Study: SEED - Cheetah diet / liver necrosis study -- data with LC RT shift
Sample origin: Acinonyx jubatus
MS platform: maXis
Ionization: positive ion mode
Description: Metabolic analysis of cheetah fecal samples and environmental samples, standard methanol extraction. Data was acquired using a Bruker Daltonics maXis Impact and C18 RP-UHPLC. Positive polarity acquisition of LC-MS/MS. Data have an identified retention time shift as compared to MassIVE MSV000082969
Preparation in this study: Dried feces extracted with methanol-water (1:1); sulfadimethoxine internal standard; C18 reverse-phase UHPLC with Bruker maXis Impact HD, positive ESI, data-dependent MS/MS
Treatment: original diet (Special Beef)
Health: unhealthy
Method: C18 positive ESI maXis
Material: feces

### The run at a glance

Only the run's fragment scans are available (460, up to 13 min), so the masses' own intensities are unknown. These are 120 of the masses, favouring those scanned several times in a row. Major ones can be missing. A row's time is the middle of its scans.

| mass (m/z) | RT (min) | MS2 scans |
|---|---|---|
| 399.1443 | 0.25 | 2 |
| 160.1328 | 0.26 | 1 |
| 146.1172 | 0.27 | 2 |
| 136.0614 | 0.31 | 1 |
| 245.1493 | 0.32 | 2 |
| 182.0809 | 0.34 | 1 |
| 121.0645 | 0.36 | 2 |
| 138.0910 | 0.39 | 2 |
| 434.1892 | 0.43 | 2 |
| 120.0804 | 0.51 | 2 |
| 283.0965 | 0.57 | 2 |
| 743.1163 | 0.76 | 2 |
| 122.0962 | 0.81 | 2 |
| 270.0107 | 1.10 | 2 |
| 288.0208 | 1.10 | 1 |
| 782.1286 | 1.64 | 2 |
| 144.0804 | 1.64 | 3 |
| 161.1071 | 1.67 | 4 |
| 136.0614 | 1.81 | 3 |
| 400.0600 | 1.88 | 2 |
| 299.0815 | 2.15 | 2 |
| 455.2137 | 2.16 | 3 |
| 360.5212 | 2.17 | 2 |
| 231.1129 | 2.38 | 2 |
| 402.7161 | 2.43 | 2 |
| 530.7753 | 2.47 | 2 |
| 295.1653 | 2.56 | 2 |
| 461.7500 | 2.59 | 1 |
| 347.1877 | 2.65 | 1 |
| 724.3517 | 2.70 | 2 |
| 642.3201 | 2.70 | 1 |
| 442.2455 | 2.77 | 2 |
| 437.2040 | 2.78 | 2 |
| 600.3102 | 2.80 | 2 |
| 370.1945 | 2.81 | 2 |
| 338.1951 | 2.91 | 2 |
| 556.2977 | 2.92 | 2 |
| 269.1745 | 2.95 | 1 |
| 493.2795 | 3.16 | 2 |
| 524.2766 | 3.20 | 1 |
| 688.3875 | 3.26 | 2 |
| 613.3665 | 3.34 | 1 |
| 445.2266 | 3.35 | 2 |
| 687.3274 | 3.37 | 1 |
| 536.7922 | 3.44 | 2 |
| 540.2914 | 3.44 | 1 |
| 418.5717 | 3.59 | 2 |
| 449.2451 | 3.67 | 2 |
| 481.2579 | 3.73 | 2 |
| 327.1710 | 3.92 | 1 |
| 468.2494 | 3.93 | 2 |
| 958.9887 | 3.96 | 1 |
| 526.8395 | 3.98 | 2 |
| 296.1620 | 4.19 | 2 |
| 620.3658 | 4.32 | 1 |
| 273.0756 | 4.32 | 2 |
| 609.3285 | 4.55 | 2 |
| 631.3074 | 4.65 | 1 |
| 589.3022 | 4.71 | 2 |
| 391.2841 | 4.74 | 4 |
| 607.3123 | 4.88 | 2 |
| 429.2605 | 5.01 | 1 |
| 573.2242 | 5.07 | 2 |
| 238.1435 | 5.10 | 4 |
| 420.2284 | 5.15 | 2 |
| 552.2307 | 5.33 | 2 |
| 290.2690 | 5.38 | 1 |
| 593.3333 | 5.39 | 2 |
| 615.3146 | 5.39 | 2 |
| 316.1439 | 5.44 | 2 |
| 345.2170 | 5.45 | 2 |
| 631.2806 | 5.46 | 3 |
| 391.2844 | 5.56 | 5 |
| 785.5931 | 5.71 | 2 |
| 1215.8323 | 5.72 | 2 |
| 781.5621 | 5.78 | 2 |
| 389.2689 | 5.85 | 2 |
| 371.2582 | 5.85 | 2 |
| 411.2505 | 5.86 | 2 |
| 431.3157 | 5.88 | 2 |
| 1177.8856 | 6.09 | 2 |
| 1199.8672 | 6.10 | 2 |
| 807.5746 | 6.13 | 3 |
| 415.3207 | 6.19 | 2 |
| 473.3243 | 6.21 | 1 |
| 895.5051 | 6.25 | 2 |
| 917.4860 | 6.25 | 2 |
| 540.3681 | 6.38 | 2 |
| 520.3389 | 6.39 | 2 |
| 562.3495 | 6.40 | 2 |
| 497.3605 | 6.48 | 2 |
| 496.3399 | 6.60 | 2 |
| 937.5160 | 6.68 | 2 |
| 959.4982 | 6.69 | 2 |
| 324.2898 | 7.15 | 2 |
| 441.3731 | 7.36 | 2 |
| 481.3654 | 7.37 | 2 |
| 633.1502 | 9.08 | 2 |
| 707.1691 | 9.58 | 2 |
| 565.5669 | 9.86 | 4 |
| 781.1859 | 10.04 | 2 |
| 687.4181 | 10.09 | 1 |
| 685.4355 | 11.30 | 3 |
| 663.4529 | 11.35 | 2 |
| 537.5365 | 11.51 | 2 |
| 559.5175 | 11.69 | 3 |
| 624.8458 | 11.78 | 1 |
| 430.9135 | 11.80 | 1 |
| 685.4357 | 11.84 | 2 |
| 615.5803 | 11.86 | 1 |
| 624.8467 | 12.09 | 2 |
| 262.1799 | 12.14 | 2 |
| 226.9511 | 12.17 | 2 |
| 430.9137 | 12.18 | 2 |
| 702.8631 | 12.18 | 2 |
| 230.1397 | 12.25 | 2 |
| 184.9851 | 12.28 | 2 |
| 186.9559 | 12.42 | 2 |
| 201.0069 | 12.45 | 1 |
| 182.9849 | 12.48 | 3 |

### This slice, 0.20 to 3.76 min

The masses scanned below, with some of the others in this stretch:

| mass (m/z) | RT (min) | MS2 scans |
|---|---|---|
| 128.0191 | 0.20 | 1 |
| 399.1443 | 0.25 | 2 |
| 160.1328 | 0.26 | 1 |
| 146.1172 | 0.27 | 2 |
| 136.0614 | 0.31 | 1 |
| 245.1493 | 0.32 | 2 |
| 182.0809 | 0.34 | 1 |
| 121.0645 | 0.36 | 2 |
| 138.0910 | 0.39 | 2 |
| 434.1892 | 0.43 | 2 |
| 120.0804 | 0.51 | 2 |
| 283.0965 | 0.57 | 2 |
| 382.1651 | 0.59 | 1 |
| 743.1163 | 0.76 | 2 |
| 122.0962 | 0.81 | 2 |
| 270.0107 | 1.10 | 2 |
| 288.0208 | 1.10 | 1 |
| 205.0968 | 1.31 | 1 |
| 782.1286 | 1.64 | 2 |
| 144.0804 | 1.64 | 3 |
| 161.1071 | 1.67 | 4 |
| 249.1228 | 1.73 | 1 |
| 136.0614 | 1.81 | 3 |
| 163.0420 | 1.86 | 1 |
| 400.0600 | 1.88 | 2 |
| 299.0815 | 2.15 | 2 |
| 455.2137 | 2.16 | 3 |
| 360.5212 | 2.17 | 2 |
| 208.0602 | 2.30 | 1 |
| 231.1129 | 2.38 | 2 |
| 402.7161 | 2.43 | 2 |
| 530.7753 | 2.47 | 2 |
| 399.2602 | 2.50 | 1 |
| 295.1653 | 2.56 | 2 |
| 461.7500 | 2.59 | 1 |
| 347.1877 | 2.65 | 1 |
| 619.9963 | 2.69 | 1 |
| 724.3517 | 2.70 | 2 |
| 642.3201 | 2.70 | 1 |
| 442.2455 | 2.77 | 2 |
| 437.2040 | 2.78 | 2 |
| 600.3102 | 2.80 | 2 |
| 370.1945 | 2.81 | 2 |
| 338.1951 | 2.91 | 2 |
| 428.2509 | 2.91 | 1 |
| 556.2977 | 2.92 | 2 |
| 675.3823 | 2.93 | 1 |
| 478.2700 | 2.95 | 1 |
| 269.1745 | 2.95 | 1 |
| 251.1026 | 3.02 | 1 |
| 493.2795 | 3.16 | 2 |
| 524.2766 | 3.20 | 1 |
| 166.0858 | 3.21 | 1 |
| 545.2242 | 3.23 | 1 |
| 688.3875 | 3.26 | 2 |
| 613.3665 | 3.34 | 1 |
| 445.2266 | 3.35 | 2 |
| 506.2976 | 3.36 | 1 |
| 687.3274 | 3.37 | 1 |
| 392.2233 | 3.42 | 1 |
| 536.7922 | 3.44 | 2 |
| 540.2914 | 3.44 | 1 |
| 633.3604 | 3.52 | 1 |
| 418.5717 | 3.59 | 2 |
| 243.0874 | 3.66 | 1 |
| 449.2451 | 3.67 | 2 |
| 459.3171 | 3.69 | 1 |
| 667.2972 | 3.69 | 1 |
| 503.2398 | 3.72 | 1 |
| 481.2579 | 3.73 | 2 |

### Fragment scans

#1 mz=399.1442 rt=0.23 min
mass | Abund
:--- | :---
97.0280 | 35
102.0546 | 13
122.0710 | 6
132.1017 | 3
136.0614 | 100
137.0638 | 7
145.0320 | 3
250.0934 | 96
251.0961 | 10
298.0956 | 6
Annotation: Putatively S-adenosyl-L-methionine (C15H22N6O5S, [M+H]+): C[S+](CCC(N)C(=O)[O-])CC1OC(n2cnc3c(N)ncnc32)C(O)C1O.
Fragment ions: 97.0280: C5H5O2+; 102.0546: C4H8NO2+; 136.0614: C5H6N5+ protonated adenine; 250.0934: C10H12N5O3+; 298.0956: C11H16N5O3S+

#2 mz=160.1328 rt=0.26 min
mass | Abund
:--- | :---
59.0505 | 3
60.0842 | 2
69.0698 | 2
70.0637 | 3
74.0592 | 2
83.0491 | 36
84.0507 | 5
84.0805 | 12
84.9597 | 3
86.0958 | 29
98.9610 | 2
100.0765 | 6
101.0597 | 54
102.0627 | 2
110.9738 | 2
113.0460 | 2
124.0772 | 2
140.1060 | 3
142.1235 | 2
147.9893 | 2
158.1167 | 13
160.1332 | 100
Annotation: Ion formula C8H18NO2+; adduct and structure open.
Fragment ions: 74.0592: C3H8NO+ (C5H10O lost); 83.0491: C5H7O+; 84.0805: C5H10N+ (C3H8O2 lost); 86.0958: C5H12N+ (C3H6O2 lost); 101.0597: C5H9O2+ (C3H9N lost); 160.1332: precursor

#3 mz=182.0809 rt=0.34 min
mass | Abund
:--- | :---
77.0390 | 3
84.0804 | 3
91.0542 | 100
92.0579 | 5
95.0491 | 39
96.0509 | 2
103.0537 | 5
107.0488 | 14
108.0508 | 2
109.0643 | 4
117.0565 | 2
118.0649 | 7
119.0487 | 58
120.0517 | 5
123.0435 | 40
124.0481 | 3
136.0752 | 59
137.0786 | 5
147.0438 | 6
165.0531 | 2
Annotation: [M+H]+, C9H11NO3, NC(Cc1ccc(O)cc1)C(=O)O, Tyrosine [level 2].
Fragment ions: 77.0390: C6H5+ phenyl; 91.0542: C7H7+ benzyl/tropylium; 95.0491: C6H7O+ (C3H5NO2 lost); 103.0537: C8H7+ (CH5NO3 lost); 107.0488: C7H7O+ hydroxybenzyl; 109.0643: C7H9O+ (C2H3NO2 lost); 118.0649: C8H8N+ (CH2O2 + H2O lost); 119.0487: C8H7O+ (CH5NO2 lost); 123.0435: C7H7O2+ (C2H5NO lost); 136.0752: C8H10NO+ tyrosine immonium; 147.0438: C9H7O2+ (H2O + NH3 lost)

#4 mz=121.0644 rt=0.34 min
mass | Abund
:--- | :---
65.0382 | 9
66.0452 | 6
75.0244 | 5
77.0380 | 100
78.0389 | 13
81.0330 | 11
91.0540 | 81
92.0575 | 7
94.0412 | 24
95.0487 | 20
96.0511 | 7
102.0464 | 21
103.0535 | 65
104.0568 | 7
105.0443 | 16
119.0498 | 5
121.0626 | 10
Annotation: Ion formula C8H9O+; adduct and structure open. Possibly formed in the source.
Fragment ions: 65.0382: C5H5+ (C3H4O lost); 77.0380: C6H5+ (C2H4O lost); 81.0330: C5H5O+ (C3H4 lost); 91.0540: C7H7+ (CH2O lost); 94.0412: C6H6O+•; 95.0487: C6H7O+ (C2H2 lost); 102.0464: C8H6+•; 103.0535: C8H7+ (H2O lost)

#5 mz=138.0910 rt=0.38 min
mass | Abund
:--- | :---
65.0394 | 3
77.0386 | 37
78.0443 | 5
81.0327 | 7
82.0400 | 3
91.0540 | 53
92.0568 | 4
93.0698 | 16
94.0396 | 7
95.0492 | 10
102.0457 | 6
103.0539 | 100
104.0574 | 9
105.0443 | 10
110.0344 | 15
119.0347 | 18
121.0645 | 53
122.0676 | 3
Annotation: C8H11NO, [M+H]+: Tyramine or an isomer (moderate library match). NCCc1ccc(O)cc1.
Fragment ions: 77.0386: C6H5+ (C2H7NO lost); 91.0540: C7H7+ (CH5NO lost); 93.0698: C7H9+ (CH3NO lost); 95.0492: C6H7O+ (C2H5N lost); 103.0539: C8H7+ (H2O + NH3 lost); 121.0645: C8H9O+ (NH3 lost)

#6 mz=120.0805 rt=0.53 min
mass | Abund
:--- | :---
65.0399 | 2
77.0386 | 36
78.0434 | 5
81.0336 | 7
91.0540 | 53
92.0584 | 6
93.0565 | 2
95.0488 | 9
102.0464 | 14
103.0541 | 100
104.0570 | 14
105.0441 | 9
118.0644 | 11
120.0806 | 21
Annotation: Ion formula C8H10N+; adduct and structure open.
Fragment ions: 77.0386: C6H5+ (C2H5N lost); 91.0540: C7H7+ (CH3N lost); 102.0464: C8H6+•; 103.0541: C8H7+ (NH3 lost); 120.0806: precursor

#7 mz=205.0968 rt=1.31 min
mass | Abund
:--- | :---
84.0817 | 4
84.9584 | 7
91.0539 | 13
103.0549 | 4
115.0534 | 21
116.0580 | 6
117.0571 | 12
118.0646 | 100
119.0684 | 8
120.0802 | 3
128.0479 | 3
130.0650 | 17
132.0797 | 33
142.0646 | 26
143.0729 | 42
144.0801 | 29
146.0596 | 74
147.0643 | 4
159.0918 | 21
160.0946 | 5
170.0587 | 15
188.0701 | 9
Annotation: Level 2: Tryptophan | C11H12N2O2 | [M+H]+ | c12ccccc1c(CC(N)C(=O)O)c[nH]2.
Fragment ions: 91.0539: C7H7+; 115.0534: C9H7+ (C2H6N2O2 lost); 117.0571: C8H7N+•; 118.0646: C8H8N+ (C3H5NO2 lost); 130.0650: C9H8N+ indolylmethyl (quinolinium); 132.0797: C9H10N+ (C2H3NO2 lost); 142.0646: C10H8N+ (CH5NO2 lost); 143.0729: C10H9N+•; 144.0801: C10H10N+ (CH3NO2 lost); 146.0596: C9H8NO+ (C2H5NO lost); 159.0918: C10H11N2+ tryptophan immonium; 170.0587: C11H8NO+ (H2O + NH3 lost); 188.0701: C11H10NO2+ (NH3 lost)

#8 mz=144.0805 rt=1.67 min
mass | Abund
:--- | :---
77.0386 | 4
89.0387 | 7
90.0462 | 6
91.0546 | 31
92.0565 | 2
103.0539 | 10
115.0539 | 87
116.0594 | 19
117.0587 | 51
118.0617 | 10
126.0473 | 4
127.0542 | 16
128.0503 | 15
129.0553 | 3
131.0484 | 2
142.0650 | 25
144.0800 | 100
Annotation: Ion formula C10H10N+; adduct and structure open.
Fragment ions: 77.0386: C6H5+ (C4H5N lost); 89.0387: C7H5+ (C3H5N lost); 91.0546: C7H7+ (C3H3N lost); 103.0539: C8H7+ (C2H3N lost); 115.0539: C9H7+ (CH3N lost); 127.0542: C10H7+ (NH3 lost); 144.0800: precursor

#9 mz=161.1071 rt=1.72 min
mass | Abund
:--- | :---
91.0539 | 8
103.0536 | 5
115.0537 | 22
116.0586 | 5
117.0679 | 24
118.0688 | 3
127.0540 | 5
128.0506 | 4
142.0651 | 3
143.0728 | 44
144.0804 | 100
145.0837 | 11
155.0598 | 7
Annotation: [M+H]+ of C10H12N2, probably Tryptamine, NCCc1c[nH]c2ccccc12.
Fragment ions: 91.0539: C7H7+ (C3H6N2 lost); 103.0536: C8H7+ (C2H6N2 lost); 115.0537: C9H7+ (CH6N2 lost); 143.0728: C10H9N+•; 144.0804: C10H10N+ (NH3 lost)
Structure candidates for C10H12N2 [M+H]+, most likely first: 83% Tryptamine, NCCc1c[nH]c2ccccc12; 17% not listed

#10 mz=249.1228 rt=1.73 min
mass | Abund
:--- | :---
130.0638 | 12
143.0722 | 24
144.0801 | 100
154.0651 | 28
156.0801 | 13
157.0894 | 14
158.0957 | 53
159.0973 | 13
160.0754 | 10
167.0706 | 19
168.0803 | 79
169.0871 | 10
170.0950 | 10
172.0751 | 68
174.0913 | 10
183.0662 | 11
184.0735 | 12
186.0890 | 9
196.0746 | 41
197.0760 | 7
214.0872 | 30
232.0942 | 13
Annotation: Ion C13H17N2O3+, likely [M+H]+ of C13H16N2O3; structure open.
Fragment ions: 130.0638: C9H8N+; 143.0722: C10H9N+•; 144.0801: C10H10N+; 154.0651: C11H8N+; 156.0801: C11H10N+ (C2H7NO3 lost); 158.0957: C11H12N+ (C2H5NO3 lost); 160.0754: C10H10NO+ (C3H7NO2 lost); 167.0706: C9H11O3+ (C4H6N2 lost); 168.0803: C12H10N+; 170.0950: C12H12N+ (CH5NO3 lost); 172.0751: C11H10NO+ (C2H7NO2 lost); 174.0913: C11H12NO+ (C2H5NO2 lost); 196.0746: C13H10NO+ (2 H2O + NH3 lost)
Structure candidates for C13H16N2O3 [M+H]+, most likely first: 26% 2-amino-3-[2-(2-hydroxyethyl)-1H-indol-3-yl]propanoic acid, NC(Cc1c(CCO)[nH]c2ccccc12)C(=O)O; 6% NC(CC12COCC1Nc1ccccc12)C(=O)O; 4% NC(CC12CCOC1Nc1ccccc12)C(=O)O; 4% NC(CC12OCCC1Nc1ccccc12)C(=O)O; 60% not listed

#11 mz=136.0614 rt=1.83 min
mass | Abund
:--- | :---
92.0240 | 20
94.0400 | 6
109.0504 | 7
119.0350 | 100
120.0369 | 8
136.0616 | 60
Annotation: Level 2: Adenine | C5H5N5 | [M+H]+ | c1nc(N)c2nc[nH]c2n1.
Fragment ions: 92.0240: C4H2N3+ (CH4N2 lost); 94.0400: C4H4N3+ (CH2N2 lost); 109.0504: C4H5N4+ (HCN lost); 119.0350: C5H3N4+ (NH3 lost); 136.0616: precursor

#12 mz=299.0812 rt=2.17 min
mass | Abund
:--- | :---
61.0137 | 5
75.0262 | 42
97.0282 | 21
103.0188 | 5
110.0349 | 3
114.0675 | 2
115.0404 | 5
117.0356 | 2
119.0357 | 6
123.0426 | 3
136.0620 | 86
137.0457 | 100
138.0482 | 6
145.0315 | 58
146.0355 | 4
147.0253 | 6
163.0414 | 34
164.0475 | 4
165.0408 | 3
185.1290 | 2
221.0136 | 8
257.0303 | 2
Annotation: 5'-Methylthioinosine, CSCC1OC(n2cnc3c(=O)[nH]cnc32)C(O)C1O or a close isomer (C11H14N4O4S, [M+H]+).
Fragment ions: 75.0262: C3H7S+; 97.0282: C5H5O2+; 119.0357: C5H3N4+; 136.0620: C7H8N2O+•; 137.0457: C5H5N4O+; 145.0315: C6H9O2S+; 147.0253: C9H7S+; 163.0414: C6H11O3S+
Structure candidates for C11H14N4O4S [M+H]+, most likely first: 43% 5'-Methylthioinosine, CSCC1OC(n2cnc3c(=O)[nH]cnc32)C(O)C1O; 57% not listed

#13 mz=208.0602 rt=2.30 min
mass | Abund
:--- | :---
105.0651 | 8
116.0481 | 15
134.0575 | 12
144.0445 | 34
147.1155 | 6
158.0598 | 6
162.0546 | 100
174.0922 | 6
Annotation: Ion C10H10NO4+, likely [M+H]+ of C10H9NO4; structure open.
Fragment ions: 144.0445: C9H6NO+ (CH2O2 + H2O lost); 162.0546: C9H8NO2+ (CH2O2 lost)
Structure candidates for C10H9NO4 [M+H]+, most likely first: 14% 2-(7-hydroxy-2-oxo-1,3-dihydroindol-3-yl)acetic acid, O=C(O)CC1C(=O)Nc2c(O)cccc21; 5% 2-(6-hydroxy-2-oxo-1,3-dihydroindol-3-yl)acetic acid, O=C(O)CC1C(=O)Nc2cc(O)ccc21; 3% 2-(5-hydroxy-2-oxo-1,3-dihydroindol-3-yl)acetic acid, O=C(O)CC1C(=O)Nc2ccc(O)cc21 (in silico); 78% not listed

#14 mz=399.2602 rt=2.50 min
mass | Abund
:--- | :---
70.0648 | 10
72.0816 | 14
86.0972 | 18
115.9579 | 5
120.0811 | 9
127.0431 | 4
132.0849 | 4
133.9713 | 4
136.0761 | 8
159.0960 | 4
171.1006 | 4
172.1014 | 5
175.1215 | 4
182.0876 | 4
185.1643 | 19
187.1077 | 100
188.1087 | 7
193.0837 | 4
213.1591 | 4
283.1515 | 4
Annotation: Ion C19H35N4O5+, likely [M+H]+ of C19H34N4O5; structure open.
Fragment ions: 70.0648: C4H8N+; 86.0972: C5H12N+; 120.0811: C8H10N+; 136.0761: C8H10NO+; 171.1006: C9H15O3+; 175.1215: C11H15N2+; 185.1643: C10H21N2O+; 187.1077: C8H15N2O3+
Structure candidates for C19H34N4O5 [M+H]+, most likely first: 6% CC(C)CC(N)C(=O)NC(C(=O)N1CCCC1C(=O)NC(C)C(=O)O)C(C)C (in silico); 4% CCC(C)C(N)C(=O)NC(C(=O)N1CCCC1C(=O)NC(C)C(=O)O)C(C)C (in silico); 4% CCC(C)C(NC(=O)C(N)C(C)C)C(=O)N1CCCC1C(=O)NC(C)C(=O)O (in silico); 86% not listed

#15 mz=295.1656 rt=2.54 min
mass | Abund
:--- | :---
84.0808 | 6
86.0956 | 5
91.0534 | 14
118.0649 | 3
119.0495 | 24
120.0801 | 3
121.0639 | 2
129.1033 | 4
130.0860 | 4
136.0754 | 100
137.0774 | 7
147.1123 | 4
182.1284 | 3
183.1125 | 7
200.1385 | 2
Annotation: Formula C15H22N2O4, ion [M+H]+. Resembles H-Tyr-Leu-OH (c1(CC(N)C(=O)NC(CC(C)C)C(=O)O)ccc(O)cc1) but not peak for peak; possibly an isomer. Ambiguous: H-Tyr-Ile-OH (CCC(C)C(NC(=O)C(N)Cc1ccc(O)cc1)C(=O)O) fits too.
Fragment ions: 86.0956: C5H12N+; 91.0534: C7H7+; 119.0495: C8H7O+; 121.0639: C8H9O+; 130.0860: C6H12NO2+; 136.0754: C8H10NO+

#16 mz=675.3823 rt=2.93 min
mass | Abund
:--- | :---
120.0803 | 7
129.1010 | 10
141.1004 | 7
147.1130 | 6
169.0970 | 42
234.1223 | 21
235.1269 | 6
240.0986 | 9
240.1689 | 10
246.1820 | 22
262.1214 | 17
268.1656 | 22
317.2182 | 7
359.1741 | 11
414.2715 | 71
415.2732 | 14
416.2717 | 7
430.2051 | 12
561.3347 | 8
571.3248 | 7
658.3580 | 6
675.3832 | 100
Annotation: Ion C32H51N8O8+, likely [M+H]+ of C32H50N8O8; structure open.
Fragment ions: 120.0803: C8H10N+; 129.1010: C6H13N2O+; 147.1130: C6H15N2O2+; 169.0970: C8H13N2O2+; 234.1223: C12H16N3O2+; 240.0986: C11H10N7+; 240.1689: C10H20N6O+•; 262.1214: C18H16NO+; 268.1656: C13H22N3O3+; 359.1741: C23H23N2O2+; 416.2717: C15H38N5O8+; 561.3347: C23H45N8O8+; 675.3832: precursor
Structure candidates for C32H50N8O8 [M+H]+, most likely first: 22% CC(NC(=O)C1CCCN1C(=O)C(Cc1ccccc1)NC(=O)C(N)CC(N)=O)C(=O)NC(C(=O)NC(CCCCN)C(=O)O)C(C)C (in silico); 78% not listed

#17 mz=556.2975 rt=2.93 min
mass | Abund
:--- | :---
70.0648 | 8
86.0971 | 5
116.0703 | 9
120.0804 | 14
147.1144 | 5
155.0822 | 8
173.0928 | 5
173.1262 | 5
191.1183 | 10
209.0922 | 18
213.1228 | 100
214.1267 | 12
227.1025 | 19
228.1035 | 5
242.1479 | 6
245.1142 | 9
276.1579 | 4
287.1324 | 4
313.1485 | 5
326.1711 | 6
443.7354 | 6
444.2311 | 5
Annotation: Ion C25H42N5O9+, likely [M+H]+ of C25H41N5O9; structure open.
Fragment ions: 70.0648: C4H8N+; 86.0971: C5H12N+; 116.0703: C5H10NO2+; 120.0804: C8H10N+; 191.1183: C11H15N2O+; 209.0922: C10H13N2O3+; 213.1228: C10H17N2O3+; 227.1025: C10H15N2O4+; 276.1579: C16H22NO3+; 313.1485: C12H25O9+; 326.1711: C15H24N3O5+; 444.2311: C20H34N3O8+
Structure candidates for C25H41N5O9 [M+H]+, most likely first: 21% CC(=O)NC(C(=O)NC(C(=O)NC(C(=O)N1CCCC1C(=O)N1CCCC1C(=O)O)C(C)C)C(C)O)C(C)O (in silico); 79% not listed

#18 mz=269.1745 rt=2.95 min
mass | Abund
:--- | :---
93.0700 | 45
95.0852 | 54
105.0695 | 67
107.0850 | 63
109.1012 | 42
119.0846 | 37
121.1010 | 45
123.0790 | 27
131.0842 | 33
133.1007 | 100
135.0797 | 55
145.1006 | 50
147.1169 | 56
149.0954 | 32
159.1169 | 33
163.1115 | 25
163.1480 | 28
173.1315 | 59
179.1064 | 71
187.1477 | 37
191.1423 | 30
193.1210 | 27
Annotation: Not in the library, but it fragments like artemisinin (CC1CCC2C(C)C(=O)OC3OC4(C)CCC1C32OO4) offset by -13.9793 = +H2 -O. Likely C15H24O4, observed as [M+H]+. Most simply a carbonyl reduced to CH2, position undetermined. The formula is firmer than the structure.
Fragment ions: 93.0700: C7H9+; 95.0852: C7H11+; 105.0695: C8H9+; 107.0850: C8H11+; 109.1012: C8H13+; 119.0846: C9H11+; 121.1010: C9H13+; 131.0842: C10H11+; 133.1007: C10H13+; 135.0797: C9H11O+; 145.1006: C11H13+; 147.1169: C11H15+; 149.0954: C10H13O+; 159.1169: C12H15+; 163.1115: C11H15O+; 163.1480: C12H19+; 173.1315: C13H17+; 179.1064: C11H15O2+ (C4H10O2 lost); 187.1477: C14H19+; 191.1423: C13H19O+ (C2H6O3 lost); 193.1210: C12H17O2+ (C3H8O2 lost)

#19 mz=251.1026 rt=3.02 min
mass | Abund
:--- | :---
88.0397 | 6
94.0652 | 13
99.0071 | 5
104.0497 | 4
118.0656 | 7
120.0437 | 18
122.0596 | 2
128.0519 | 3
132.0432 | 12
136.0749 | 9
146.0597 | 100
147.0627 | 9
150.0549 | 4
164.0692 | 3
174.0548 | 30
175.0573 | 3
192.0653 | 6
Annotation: C12H14N2O4, [M+H]+: CC(=O)NC(CC(=O)c1ccccc1N)C(=O)O or an isomer (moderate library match).
Fragment ions: 88.0397: C3H6NO2+; 94.0652: C6H8N+; 99.0071: C4H3O3+; 104.0497: C7H6N+; 120.0437: C7H6NO+; 132.0432: C8H6NO+; 136.0749: C8H10NO+; 146.0597: C9H8NO+; 150.0549: C8H8NO2+; 174.0548: C10H8NO2+ (C2H7NO2 lost); 192.0653: C10H10NO3+ (C2H5NO lost)

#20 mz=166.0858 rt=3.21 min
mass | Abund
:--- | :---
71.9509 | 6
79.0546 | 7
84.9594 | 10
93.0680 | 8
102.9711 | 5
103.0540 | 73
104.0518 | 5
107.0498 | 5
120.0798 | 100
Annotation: C9H11NO2, seen as [M+H]+. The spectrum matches Phenylalanine, NC(Cc1ccccc1)C(=O)O (MSI level 2).
Fragment ions: 79.0546: C6H7+ (C3H5NO2 lost); 103.0540: C8H7+ (CH5NO2 lost); 107.0498: C7H7O+ (C2H5NO lost); 120.0798: C8H10N+ phenylalanine immonium

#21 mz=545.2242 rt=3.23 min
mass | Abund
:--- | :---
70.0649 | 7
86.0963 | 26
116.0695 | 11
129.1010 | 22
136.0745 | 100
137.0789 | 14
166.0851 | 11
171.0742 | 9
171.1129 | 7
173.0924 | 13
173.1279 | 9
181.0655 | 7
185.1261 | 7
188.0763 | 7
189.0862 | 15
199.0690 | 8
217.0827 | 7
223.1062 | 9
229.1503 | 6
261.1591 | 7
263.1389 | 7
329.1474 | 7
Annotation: Ion C26H33N4O9+, likely [M+H]+ of C26H32N4O9; structure open.
Fragment ions: 70.0649: C4H8N+; 86.0963: C5H12N+; 116.0695: C5H10NO2+; 129.1010: C6H13N2O+; 136.0745: C8H10NO+; 166.0851: C9H12NO2+; 171.1129: C8H15N2O2+; 173.0924: C7H13N2O3+; 173.1279: C8H17N2O2+; 189.0862: C7H13N2O4+; 223.1062: C11H15N2O3+; 261.1591: C15H21N2O2+; 263.1389: C14H19N2O3+; 329.1474: C18H21N2O4+
Structure candidates for C26H32N4O9 [M+H]+, most likely first: 21% NC(CCC(=O)O)C(=O)NC(CO)C(=O)NC(Cc1ccc(O)cc1)C(=O)NC(Cc1ccccc1)C(=O)O (in silico); 79% not listed

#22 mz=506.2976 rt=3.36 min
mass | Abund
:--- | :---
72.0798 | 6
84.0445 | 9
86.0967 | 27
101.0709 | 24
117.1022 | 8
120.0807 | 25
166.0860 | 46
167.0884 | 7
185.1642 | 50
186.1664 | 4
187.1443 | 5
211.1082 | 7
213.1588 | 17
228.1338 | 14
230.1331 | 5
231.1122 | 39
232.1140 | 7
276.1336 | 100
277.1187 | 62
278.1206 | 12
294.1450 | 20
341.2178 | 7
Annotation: Ion C25H40N5O6+, likely [M+H]+ of C25H39N5O6; structure open.
Fragment ions: 72.0798: C4H10N+; 84.0445: C4H6NO+; 86.0967: C5H12N+; 101.0709: C4H9N2O+; 117.1022: C5H13N2O+; 120.0807: C8H10N+; 166.0860: C9H12NO2+; 185.1642: C10H21N2O+; 187.1443: C9H19N2O2+; 213.1588: C11H21N2O2+; 228.1338: C10H18N3O3+; 231.1122: C13H15N2O2+; 276.1336: C14H18N3O3+; 277.1187: C14H17N2O4+; 294.1450: C14H20N3O4+; 341.2178: C16H29N4O4+
Structure candidates for C25H39N5O6 [M+H]+, most likely first: 20% CCC(C)C(N)C(=O)NC(C(=O)NC(CCC(N)=O)C(=O)NC(Cc1ccccc1)C(=O)O)C(C)C (in silico); 80% not listed

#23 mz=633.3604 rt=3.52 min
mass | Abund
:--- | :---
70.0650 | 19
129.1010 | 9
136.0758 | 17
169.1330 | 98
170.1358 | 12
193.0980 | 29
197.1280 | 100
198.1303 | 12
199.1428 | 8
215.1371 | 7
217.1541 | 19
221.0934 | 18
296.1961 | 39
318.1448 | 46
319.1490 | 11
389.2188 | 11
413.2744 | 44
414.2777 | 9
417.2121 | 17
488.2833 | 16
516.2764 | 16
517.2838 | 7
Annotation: Ion C31H49N6O8+, likely [M+H]+ of C31H48N6O8; structure open.
Fragment ions: 70.0650: C4H8N+; 129.1010: C6H13N2O+; 136.0758: C8H10NO+; 169.1330: C9H17N2O+; 197.1280: C10H17N2O2+; 199.1428: C10H19N2O2+; 217.1541: C10H21N2O3+; 221.0934: C14H11N3+•; 296.1961: C15H26N3O3+; 318.1448: C16H20N3O4+; 413.2744: C20H37N4O5+; 417.2121: C21H29N4O5+; 488.2833: C22H40N4O8+•
Structure candidates for C31H48N6O8 [M+H]+, most likely first: 22% CC(C)C(NC(=O)C(NC(=O)C(NC(=O)C1CCCN1C(=O)C(Cc1ccc(O)cc1)NC(=O)CN)C(C)C)C(C)C)C(=O)O (in silico); 78% not listed

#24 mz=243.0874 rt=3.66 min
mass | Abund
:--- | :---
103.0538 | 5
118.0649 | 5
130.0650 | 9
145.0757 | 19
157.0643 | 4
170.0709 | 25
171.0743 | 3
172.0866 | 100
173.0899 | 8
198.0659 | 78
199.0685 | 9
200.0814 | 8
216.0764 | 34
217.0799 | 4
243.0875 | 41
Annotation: [M+H]+, C12H10N4O2, Cc1cc2nc3nc(O)nc(O)c3nc2cc1C, lumichrome [level 2].
Fragment ions: 103.0538: C8H7+; 118.0649: C8H8N+; 130.0650: C9H8N+; 145.0757: C9H9N2+ (C3H2N2O2 lost); 170.0709: C10H8N3+ (C2H3NO2 lost); 172.0866: C10H10N3+ (C2HNO2 lost); 198.0659: C11H8N3O+ (CH3NO lost); 200.0814: C11H10N3O+ (HNCO lost); 216.0764: C11H10N3O2+ (HCN lost); 243.0875: precursor

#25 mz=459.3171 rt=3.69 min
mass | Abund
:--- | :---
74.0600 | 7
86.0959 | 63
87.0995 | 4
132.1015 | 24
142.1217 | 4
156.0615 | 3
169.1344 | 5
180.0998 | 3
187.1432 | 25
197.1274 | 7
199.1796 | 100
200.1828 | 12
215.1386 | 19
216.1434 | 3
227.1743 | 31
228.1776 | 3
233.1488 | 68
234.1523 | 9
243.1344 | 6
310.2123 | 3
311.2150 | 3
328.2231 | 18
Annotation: Ion C22H43N4O6+, likely [M+H]+ of C22H42N4O6; structure open.
Fragment ions: 74.0600: C3H8NO+; 86.0959: C5H12N+; 132.1015: C6H14NO2+; 187.1432: C9H19N2O2+; 197.1274: C10H17N2O2+; 199.1796: C11H23N2O+; 215.1386: C10H19N2O3+; 227.1743: C12H23N2O2+; 233.1488: C10H21N2O4+; 328.2231: C16H30N3O4+

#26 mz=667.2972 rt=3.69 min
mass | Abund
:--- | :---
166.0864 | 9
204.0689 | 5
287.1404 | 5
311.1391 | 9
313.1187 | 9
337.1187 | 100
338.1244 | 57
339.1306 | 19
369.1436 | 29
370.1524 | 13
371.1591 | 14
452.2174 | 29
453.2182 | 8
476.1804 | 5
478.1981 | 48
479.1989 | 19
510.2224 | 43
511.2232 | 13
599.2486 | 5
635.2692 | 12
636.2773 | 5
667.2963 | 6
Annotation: Ion C34H43N4O10+, likely [M+H]+ of C34H42N4O10; structure open.
Fragment ions: 166.0864: C9H12NO2+; 311.1391: C18H19N2O3+; 313.1187: C17H17N2O4+; 337.1187: C19H17N2O4+; 338.1244: C19H18N2O4+•; 369.1436: C20H21N2O5+; 370.1524: C20H22N2O5+•; 371.1591: C20H23N2O5+; 452.2174: C25H30N3O5+; 476.1804: C26H26N3O6+; 510.2224: C27H32N3O7+; 599.2486: C33H35N4O7+; 635.2692: C33H39N4O9+ (CH4O lost); 667.2963: precursor
Structure candidates for C34H42N4O10 [M+H]+, most likely first: 16% COC(=O)C1C(=O)c2c([nH]c(CC3NC(=O)C(C)=C3CCO)c2C)C1c1[nH]c(CC2NC(=O)C(C(O)CO)=C2C)c(C)c1CCC(=O)O (in silico); 84% not listed

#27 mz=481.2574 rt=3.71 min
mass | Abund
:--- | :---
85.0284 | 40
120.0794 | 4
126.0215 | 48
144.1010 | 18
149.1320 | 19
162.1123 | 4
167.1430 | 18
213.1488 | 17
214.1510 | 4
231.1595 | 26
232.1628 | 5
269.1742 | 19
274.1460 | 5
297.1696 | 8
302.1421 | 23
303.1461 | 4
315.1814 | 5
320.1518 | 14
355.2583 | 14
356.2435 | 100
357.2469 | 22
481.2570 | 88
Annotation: Ion C21H41N2O8S+, likely [M+H]+ of C21H40N2O8S; structure open.
Fragment ions: 85.0284: C4H5O2+; 126.0215: C2H8NO3S+; 144.1010: C7H14NO2+; 149.1320: C11H17+; 162.1123: C7H16NO3+; 167.1430: C11H19O+; 213.1488: C12H21O3+; 269.1742: C15H25O4+; 274.1460: C13H24NO3S+; 297.1696: C16H25O5+; 302.1421: C14H24NO4S+; 320.1518: C14H26NO5S+; 355.2583: C19H35N2O4+; 356.2435: C19H34NO5+; 481.2570: precursor
Structure candidates for C21H40N2O8S [M+H]+, most likely first: 22% C[N+](C)(C)CC(CC(=O)[O-])OC(=O)CCCCCCCCCCC(=O)NCCS(=O)(=O)O (in silico); 78% not listed

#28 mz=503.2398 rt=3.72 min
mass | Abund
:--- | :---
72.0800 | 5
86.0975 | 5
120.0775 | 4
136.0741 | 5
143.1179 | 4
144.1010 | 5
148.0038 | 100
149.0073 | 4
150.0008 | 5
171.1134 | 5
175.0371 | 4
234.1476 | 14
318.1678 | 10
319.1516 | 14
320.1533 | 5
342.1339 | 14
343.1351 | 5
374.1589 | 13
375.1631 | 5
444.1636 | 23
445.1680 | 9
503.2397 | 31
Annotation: Comes out with scan 27, and the two masses fit one molecule, C21H40N2O8S, as [M+H]+ there and [M+Na]+ here. That would make the ion C21H40N2NaO8S+.
Fragment ions: 72.0800: C4H10N+; 144.1010: C7H14NO2+; 148.0038: C2H7NNaO3S+; 234.1476: C14H20NO2+; 342.1339: C14H25NNaO5S+; 374.1589: C15H29NNaO6S+; 444.1636: C18H31NNaO8S+ (C3H9N lost); 503.2397: precursor
Structure candidates for C21H40N2O8S [M+Na]+, most likely first: 22% C[N+](C)(C)CC(CC(=O)[O-])OC(=O)CCCCCCCCCCC(=O)NCCS(=O)(=O)O (in silico); 78% not listed

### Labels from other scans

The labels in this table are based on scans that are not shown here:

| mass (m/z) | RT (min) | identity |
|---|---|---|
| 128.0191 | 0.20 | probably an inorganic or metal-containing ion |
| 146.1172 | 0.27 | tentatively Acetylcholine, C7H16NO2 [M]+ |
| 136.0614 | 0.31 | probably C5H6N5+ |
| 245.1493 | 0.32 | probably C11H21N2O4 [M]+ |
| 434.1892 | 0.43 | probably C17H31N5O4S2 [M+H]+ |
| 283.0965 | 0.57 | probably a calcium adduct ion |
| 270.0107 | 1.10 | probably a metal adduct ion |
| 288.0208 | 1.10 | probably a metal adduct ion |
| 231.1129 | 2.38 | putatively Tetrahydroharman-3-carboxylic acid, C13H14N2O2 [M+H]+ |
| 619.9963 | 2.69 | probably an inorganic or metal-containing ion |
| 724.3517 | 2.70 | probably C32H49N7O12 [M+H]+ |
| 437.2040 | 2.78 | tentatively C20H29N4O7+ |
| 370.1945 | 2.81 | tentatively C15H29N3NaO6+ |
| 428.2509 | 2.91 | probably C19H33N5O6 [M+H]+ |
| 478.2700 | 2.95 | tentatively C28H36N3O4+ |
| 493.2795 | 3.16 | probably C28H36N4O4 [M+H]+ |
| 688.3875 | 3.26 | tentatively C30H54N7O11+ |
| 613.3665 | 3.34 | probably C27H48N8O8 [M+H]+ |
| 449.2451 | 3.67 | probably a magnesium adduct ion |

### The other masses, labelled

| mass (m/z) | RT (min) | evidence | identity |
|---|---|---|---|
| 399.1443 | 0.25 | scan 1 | putatively S-adenosyl-L-methionine, C15H22N6O5S [M+H]+ |
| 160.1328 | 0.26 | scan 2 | C8H18NO2+ |
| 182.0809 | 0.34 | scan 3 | putatively Tyrosine, C9H11NO3 [M+H]+ |
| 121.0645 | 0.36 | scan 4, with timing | probably [M+H-NH3]+ of the molecule that gives 138.0910 (tentatively Tyramine or an isomer) |
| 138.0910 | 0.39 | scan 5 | tentatively Tyramine or an isomer, C8H11NO [M+H]+ |
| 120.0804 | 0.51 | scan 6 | C8H10N+ |
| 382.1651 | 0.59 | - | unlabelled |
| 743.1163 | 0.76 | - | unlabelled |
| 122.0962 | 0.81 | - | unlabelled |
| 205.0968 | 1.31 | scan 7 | putatively Tryptophan, C11H12N2O2 [M+H]+ |
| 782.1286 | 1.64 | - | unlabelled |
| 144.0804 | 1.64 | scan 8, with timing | probably [M+H-NH3]+ of the molecule that gives 161.1071 (likely Tryptamine) |
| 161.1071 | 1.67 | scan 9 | likely Tryptamine, C10H12N2 [M+H]+ |
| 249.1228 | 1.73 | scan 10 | probably C13H16N2O3 [M+H]+ |
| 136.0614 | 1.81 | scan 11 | putatively Adenine, C5H5N5 [M+H]+ |
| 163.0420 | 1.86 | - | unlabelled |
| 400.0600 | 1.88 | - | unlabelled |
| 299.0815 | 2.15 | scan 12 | 5'-Methylthioinosine or an isomer, C11H14N4O4S [M+H]+ |
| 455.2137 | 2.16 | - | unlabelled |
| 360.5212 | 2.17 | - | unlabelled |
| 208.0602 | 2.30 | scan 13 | probably C10H9NO4 [M+H]+ |
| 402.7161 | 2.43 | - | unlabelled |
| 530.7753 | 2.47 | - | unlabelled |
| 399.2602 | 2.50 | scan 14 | probably C19H34N4O5 [M+H]+ |
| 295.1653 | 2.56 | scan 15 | tentatively H-Tyr-Leu-OH or an isomer, C15H22N2O4 [M+H]+ |
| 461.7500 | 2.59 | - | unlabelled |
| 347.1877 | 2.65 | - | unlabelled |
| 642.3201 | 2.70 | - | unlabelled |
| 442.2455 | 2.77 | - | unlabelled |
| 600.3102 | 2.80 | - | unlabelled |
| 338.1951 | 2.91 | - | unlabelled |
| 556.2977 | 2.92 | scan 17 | probably C25H41N5O9 [M+H]+ |
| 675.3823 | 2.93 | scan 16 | probably C32H50N8O8 [M+H]+ |
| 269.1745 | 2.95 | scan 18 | probably C15H24O4 [M+H]+ |
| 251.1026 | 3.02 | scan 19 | tentatively CC(=O)NC(CC(=O)c1ccccc1N)C(=O)O or an isomer, C12H14N2O4 [M+H]+ |
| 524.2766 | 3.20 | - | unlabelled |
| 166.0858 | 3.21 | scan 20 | putatively Phenylalanine, C9H11NO2 [M+H]+ |
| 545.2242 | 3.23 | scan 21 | probably C26H32N4O9 [M+H]+ |
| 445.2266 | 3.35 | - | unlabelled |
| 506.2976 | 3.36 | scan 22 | probably C25H39N5O6 [M+H]+ |
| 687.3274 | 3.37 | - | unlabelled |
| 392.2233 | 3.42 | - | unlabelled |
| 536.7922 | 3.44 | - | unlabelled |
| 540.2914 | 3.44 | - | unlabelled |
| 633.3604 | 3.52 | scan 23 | probably C31H48N6O8 [M+H]+ |
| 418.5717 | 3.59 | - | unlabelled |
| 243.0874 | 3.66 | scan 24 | putatively lumichrome, C12H10N4O2 [M+H]+ |
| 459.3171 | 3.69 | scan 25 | probably C22H42N4O6 [M+H]+ |
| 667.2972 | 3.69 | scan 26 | probably C34H42N4O10 [M+H]+ |
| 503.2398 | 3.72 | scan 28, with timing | probably [M+Na]+ of the molecule that gives 481.2579 (C21H40N2O8S) |
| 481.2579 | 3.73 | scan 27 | probably C21H40N2O8S [M+H]+ |

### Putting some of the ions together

- At 0.39 min, 2 masses probably come from one molecule, tentatively Tyramine or an isomer (C8H11NO): 138.0910 [M+H]+ and 121.0645 [M+H-NH3]+.
- At 1.67 min, 2 masses probably come from one molecule, likely Tryptamine (C10H12N2): 161.1071 [M+H]+ and 144.0804 [M+H-NH3]+.
- At 3.73 min, 2 masses probably come from one molecule, C21H40N2O8S: 481.2579 [M+H]+ and 503.2398 [M+Na]+.